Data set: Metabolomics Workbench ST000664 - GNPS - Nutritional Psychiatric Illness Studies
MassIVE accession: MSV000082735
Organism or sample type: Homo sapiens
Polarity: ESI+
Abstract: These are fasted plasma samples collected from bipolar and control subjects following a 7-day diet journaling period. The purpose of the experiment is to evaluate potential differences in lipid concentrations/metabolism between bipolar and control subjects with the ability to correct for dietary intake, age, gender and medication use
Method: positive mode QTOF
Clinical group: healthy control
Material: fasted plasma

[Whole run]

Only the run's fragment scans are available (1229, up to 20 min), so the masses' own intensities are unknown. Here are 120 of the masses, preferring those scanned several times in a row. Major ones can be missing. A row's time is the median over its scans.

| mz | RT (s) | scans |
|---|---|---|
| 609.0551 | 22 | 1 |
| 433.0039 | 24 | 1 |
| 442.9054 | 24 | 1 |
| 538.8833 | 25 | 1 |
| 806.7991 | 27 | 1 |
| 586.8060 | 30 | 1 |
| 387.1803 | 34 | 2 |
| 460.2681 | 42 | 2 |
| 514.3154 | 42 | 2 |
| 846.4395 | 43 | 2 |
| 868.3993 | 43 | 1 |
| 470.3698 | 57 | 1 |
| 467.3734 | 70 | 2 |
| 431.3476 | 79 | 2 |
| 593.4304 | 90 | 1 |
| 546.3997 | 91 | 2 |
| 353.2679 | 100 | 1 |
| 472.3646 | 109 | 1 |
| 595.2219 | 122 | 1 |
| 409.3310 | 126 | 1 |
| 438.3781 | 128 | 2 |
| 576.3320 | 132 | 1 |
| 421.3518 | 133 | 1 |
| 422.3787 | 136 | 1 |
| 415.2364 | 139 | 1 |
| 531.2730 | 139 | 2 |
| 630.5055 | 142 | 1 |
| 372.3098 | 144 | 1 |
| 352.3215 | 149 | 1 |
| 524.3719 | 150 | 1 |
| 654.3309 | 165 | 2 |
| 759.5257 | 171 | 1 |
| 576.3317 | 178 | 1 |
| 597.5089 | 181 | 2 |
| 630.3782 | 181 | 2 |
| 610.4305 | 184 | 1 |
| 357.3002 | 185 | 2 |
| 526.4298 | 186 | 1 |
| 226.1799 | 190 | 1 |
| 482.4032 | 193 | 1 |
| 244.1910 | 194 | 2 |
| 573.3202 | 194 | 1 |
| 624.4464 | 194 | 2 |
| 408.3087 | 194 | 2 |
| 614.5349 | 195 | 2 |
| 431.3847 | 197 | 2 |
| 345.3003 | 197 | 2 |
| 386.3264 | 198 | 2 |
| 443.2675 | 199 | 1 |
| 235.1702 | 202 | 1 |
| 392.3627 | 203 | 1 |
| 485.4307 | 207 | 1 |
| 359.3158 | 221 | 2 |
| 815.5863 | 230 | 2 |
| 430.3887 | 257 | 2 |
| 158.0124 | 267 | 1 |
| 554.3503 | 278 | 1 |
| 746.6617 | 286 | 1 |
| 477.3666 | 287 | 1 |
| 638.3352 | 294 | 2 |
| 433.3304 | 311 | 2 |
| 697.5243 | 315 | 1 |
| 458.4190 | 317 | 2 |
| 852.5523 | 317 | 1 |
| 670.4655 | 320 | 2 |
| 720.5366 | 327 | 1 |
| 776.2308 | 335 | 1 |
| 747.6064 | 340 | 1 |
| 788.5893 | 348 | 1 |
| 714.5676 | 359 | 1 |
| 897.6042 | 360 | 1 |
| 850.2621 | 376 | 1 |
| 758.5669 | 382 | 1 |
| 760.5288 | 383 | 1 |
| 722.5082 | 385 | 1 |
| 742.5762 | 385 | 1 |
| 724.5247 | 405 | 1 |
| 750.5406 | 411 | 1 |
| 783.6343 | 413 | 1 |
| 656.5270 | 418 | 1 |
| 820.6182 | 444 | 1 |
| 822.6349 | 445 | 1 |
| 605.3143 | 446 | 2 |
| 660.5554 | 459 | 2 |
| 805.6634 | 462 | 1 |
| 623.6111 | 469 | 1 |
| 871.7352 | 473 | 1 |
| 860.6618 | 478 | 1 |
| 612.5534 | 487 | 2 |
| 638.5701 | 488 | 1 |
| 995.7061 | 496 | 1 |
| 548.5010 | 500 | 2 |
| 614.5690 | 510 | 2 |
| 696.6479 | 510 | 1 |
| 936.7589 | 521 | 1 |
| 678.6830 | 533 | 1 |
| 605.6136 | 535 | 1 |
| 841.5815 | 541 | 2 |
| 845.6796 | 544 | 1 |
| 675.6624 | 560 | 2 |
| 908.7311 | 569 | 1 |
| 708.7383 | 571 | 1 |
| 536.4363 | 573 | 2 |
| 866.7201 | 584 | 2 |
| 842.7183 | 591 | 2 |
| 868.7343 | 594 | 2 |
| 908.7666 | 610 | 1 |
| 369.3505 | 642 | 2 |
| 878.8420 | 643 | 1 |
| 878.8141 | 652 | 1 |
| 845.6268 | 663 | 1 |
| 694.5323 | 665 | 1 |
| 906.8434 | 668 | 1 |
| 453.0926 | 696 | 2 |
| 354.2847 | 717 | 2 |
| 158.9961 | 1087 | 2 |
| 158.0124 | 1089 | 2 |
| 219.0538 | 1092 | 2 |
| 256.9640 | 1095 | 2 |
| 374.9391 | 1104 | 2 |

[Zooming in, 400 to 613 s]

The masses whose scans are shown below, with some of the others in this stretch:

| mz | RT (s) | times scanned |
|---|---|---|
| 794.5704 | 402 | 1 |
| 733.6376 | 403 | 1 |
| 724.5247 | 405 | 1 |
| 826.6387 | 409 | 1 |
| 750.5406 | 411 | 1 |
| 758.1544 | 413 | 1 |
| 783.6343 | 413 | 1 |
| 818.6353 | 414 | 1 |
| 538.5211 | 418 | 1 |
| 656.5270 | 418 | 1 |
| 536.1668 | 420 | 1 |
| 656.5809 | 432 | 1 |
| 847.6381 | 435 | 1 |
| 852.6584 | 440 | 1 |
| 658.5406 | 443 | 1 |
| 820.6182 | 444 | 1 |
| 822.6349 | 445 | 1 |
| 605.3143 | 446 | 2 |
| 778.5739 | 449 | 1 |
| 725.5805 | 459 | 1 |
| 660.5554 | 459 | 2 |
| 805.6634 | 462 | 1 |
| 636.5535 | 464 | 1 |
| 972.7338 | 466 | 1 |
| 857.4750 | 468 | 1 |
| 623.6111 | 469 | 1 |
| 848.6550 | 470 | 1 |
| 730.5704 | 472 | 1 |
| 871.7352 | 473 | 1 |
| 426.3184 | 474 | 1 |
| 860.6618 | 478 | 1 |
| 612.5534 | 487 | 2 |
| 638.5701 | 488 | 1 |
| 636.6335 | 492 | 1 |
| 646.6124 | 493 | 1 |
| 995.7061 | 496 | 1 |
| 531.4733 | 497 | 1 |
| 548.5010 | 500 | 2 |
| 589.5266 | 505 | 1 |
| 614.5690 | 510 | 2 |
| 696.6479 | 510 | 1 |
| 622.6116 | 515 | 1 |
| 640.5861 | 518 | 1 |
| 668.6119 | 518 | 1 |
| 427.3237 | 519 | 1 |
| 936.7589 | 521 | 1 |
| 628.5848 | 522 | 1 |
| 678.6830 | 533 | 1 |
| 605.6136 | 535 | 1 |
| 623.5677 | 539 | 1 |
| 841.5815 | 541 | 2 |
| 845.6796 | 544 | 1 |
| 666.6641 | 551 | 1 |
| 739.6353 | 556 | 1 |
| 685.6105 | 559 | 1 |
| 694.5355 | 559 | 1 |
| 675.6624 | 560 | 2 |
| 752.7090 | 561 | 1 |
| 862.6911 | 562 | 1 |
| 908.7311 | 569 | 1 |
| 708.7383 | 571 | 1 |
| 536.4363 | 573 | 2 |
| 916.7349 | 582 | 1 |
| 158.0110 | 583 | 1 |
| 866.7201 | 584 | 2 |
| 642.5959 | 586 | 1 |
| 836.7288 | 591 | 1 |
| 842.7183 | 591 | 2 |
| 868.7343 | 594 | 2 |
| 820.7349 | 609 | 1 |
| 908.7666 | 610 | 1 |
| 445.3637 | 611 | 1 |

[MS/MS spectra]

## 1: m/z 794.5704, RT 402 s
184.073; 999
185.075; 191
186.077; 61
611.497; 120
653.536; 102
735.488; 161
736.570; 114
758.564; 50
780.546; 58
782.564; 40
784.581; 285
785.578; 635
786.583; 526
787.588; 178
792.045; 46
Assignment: Composition C45H81NO8P+; not identified further.

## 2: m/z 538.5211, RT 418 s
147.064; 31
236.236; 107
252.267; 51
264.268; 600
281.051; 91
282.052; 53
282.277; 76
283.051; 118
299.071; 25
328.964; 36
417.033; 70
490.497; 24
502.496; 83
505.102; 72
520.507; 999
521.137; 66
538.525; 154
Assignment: A weak lead: Cer 34:1;O2, C34H67NO3, [M+H]+. Confidence 0.61.
Annotated peaks: 236.236 C16H30N+; 264.268 C18H34N+; 502.496 C34H64NO+; 520.507 C34H66NO2+; 538.525 C34H68NO3+ precursor

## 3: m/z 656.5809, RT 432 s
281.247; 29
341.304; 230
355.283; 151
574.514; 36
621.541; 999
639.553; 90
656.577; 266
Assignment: Composition C39H78NO6+; not identified further.

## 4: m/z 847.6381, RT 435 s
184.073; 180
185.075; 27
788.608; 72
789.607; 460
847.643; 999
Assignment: A weak lead: PC O-42:7, C50H88NO7P, [M+H]+. The selected precursor is its M+1 isotope peak. Confidence 0.59.

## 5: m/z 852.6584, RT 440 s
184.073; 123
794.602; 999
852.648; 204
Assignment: Ion formula probably C50H93NO7P+. The selected precursor is its M+2 isotope peak.

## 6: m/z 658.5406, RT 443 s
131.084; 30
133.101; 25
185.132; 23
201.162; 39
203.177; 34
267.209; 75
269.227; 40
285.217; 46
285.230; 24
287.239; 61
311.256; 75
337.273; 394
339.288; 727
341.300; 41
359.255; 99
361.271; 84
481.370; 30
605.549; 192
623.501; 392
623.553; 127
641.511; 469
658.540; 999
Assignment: Fragments are those of a diacylglycerol. Mass fits DG 38:6, C41H68O5, as [M+NH4]+.
Annotated peaks: 267.209 C20H27+; 269.227 C20H29+; 287.239 C20H31O+; 337.273 C21H37O3+; 339.288 C21H39O3+; 623.501 C41H67O4+; 641.511 C41H69O5+; 658.540 C41H72NO5+ precursor

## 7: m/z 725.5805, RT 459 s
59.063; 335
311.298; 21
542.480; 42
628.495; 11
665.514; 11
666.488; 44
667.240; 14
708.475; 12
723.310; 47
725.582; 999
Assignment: Ion formula probably C45H77N2O5+. Another ion of the same compound would help confirm this.

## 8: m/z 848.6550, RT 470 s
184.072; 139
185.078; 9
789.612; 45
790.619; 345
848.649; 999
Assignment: Ion formula probably C50H91NO7P+. A better scan would help confirm this.

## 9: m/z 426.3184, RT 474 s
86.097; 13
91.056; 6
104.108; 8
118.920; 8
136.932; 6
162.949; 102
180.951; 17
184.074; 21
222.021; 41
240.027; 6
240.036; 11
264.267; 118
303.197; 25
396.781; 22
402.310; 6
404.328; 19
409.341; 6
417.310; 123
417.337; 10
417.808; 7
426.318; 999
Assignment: Precursor loses C6H10O5 to 264.267. Small ions: 104.108 C5H14NO+, 86.097 C5H12N+.

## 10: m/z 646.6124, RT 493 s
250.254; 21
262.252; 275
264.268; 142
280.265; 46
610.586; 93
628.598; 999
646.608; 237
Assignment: Composition C42H80NO3+; not identified further. A better scan would help confirm this.

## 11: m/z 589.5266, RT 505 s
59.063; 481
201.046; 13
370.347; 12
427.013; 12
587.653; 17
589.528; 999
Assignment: Composition C37H69N2O3+; not identified further. Another ion of the same compound would help confirm this.

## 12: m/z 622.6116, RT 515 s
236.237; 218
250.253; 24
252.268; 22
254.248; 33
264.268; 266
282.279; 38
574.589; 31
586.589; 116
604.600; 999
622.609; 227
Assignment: A weak lead: Cer 40:1;O2, C40H79NO3, [M+H]+. Confidence 0.52.
Annotated peaks: 236.237 C16H30N+; 264.268 C18H34N+; 586.589 C40H76NO+; 604.600 C40H78NO2+; 622.609 C40H80NO3+ precursor

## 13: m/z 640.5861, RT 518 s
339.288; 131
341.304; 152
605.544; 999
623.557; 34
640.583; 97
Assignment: Ion formula probably C39H78NO5+. Another ion of the same compound would help confirm this.

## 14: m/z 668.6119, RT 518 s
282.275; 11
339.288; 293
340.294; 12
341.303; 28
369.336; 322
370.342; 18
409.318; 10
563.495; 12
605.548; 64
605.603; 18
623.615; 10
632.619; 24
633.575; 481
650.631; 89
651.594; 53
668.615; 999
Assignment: Composition C41H82NO5+; not identified further. Confidence 1.00. Class: Glycerolipids.
Annotated peaks: 339.288 C21H39O3+; 369.336 C23H45O3+; 605.548 C39H73O4+; 651.594 C41H79O5+; 668.615 C41H82NO5+ precursor

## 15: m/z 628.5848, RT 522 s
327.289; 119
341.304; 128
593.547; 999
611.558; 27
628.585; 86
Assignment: Ion formula probably C38H78NO5+. Another ion of the same compound would help confirm this.

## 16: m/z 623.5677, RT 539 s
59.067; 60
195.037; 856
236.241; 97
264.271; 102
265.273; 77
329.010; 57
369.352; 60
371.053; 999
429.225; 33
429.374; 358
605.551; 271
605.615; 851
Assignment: Ion formula probably C41H76NaO2+. Another ion of the same compound would help confirm this.

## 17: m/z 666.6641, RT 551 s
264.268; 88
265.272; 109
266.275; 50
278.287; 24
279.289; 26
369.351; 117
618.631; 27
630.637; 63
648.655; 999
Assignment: Composition C43H86NO3+; not identified further. The selected precursor is its M+2 isotope peak.

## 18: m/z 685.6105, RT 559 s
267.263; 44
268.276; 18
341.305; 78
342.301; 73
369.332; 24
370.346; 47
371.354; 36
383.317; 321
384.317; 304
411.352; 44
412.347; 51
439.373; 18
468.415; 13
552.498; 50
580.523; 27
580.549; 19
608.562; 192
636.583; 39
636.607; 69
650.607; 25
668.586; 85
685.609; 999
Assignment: Ion formula probably C41H82NO6+. The selected precursor is its M+1 isotope peak. Confidence 0.52.

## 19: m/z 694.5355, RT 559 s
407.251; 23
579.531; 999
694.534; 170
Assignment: Ion formula probably C37H77NO8P+. A better scan would help confirm this.

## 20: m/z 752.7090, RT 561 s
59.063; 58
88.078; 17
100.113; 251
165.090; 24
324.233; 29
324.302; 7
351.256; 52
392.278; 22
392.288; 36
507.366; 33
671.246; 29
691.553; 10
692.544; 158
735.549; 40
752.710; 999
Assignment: Ion formula probably C47H94NO5+.

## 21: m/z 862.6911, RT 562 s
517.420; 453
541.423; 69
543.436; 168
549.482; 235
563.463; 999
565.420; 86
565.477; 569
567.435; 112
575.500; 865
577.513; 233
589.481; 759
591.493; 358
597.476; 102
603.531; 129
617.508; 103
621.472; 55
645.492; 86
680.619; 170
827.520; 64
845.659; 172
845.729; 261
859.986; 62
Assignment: Ion formula probably C55H92NO6+. A better scan would help confirm this.

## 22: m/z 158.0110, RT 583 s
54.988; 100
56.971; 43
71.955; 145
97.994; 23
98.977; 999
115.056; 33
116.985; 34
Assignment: Reads as inorganic or metal-containing ion. Confidence 0.80.

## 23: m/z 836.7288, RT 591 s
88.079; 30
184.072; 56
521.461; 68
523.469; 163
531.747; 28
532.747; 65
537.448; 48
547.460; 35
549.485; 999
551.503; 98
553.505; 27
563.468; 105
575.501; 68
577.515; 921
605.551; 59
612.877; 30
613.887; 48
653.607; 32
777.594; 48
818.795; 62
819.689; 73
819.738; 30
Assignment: Ion formula probably C51H98NO7+. The call may need more than this one scan.

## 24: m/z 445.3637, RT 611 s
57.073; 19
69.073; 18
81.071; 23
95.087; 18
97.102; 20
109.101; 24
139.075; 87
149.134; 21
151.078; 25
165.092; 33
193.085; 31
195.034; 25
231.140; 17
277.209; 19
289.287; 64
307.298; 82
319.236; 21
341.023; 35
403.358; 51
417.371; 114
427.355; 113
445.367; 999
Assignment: Ranked ion formulas (unconfirmed): C27H50NaO3+ 0.19. Precursor loses H2O to 427.355, CO to 417.371, C2H2O to 403.358. Small ions: 149.134 C11H17+, 97.102 C7H13+, 81.071 C6H9+.

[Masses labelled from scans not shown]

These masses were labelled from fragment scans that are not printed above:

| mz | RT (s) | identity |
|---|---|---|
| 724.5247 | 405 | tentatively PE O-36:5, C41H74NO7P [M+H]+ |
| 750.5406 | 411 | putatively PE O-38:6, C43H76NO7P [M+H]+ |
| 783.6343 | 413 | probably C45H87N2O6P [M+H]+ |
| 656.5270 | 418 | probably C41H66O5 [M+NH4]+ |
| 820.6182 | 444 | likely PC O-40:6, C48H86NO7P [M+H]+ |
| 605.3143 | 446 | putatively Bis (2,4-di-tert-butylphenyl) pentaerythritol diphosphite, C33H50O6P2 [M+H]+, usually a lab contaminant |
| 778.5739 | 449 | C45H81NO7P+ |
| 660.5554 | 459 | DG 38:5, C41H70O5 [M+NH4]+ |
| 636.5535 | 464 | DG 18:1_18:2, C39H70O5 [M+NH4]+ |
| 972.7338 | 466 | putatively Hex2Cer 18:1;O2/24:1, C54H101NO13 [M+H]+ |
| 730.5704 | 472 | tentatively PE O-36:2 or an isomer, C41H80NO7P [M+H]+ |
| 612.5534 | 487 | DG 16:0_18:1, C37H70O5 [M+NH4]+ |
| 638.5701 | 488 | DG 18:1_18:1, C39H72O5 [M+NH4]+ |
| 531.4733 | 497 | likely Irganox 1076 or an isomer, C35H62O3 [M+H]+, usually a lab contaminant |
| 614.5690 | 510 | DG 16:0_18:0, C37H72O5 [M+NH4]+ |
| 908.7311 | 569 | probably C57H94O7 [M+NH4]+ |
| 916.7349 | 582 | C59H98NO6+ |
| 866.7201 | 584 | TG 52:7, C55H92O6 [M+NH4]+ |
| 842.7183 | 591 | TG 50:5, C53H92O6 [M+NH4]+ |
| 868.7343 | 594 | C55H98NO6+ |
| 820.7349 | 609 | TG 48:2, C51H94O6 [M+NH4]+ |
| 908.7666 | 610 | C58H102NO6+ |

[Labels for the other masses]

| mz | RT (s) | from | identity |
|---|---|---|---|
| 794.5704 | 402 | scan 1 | probably C45H81NO8P+ |
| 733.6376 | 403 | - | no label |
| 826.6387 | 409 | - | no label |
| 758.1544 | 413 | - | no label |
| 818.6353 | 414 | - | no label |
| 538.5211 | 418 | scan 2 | tentatively Cer 34:1;O2, C34H67NO3 [M+H]+ |
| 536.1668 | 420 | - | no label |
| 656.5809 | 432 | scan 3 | probably C39H78NO6+ |
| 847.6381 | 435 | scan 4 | perhaps an isotope peak of C50H89NO7P+ |
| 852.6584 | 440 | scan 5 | perhaps an isotope peak of C50H93NO7P+ |
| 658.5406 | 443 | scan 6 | DG 38:6, C41H68O5 [M+NH4]+ |
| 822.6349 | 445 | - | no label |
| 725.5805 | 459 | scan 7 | tentatively C45H77N2O5+ |
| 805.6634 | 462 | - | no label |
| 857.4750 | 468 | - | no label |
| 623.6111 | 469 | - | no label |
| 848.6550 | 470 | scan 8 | tentatively C50H91NO7P+ |
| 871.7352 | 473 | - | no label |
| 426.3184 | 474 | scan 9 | no label |
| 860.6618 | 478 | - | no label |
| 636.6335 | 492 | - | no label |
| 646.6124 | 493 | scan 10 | probably C42H80NO3+ |
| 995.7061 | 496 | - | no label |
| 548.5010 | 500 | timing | probably [M+NH4]+ of the molecule that gives 531.4733 (likely Irganox 1076 or an isomer), usually a lab contaminant |
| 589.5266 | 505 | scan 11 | probably C37H69N2O3+ |
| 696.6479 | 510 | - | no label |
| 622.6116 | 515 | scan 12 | tentatively Cer 40:1;O2, C40H79NO3 [M+H]+ |
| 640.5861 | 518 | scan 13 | tentatively C39H78NO5+ |
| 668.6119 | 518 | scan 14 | C41H82NO5+ |
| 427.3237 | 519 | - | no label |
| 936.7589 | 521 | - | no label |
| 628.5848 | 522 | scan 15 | tentatively C38H78NO5+ |
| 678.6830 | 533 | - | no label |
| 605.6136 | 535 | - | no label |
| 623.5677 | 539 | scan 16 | tentatively C41H76NaO2+ |
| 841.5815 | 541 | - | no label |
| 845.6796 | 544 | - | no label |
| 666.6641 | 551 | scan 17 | perhaps an isotope peak of C43H86NO3+ |
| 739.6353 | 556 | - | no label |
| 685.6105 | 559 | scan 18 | perhaps an isotope peak of C41H82NO6+ |
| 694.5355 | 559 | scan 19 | tentatively C37H77NO8P+ |
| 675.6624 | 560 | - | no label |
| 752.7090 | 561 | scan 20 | tentatively C47H94NO5+ |
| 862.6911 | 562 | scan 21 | tentatively C55H92NO6+ |
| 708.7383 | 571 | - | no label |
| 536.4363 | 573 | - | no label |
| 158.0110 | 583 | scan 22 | probably an inorganic or metal-containing ion |
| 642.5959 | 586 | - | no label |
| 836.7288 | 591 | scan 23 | tentatively C51H98NO7+ |
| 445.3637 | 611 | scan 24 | no label |

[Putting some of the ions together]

- At 497 s, 2 masses probably come from one molecule, likely Irganox 1076 or an isomer (C35H62O3), usually a lab contaminant: 531.4733 [M+H]+ and 548.5010 [M+NH4]+.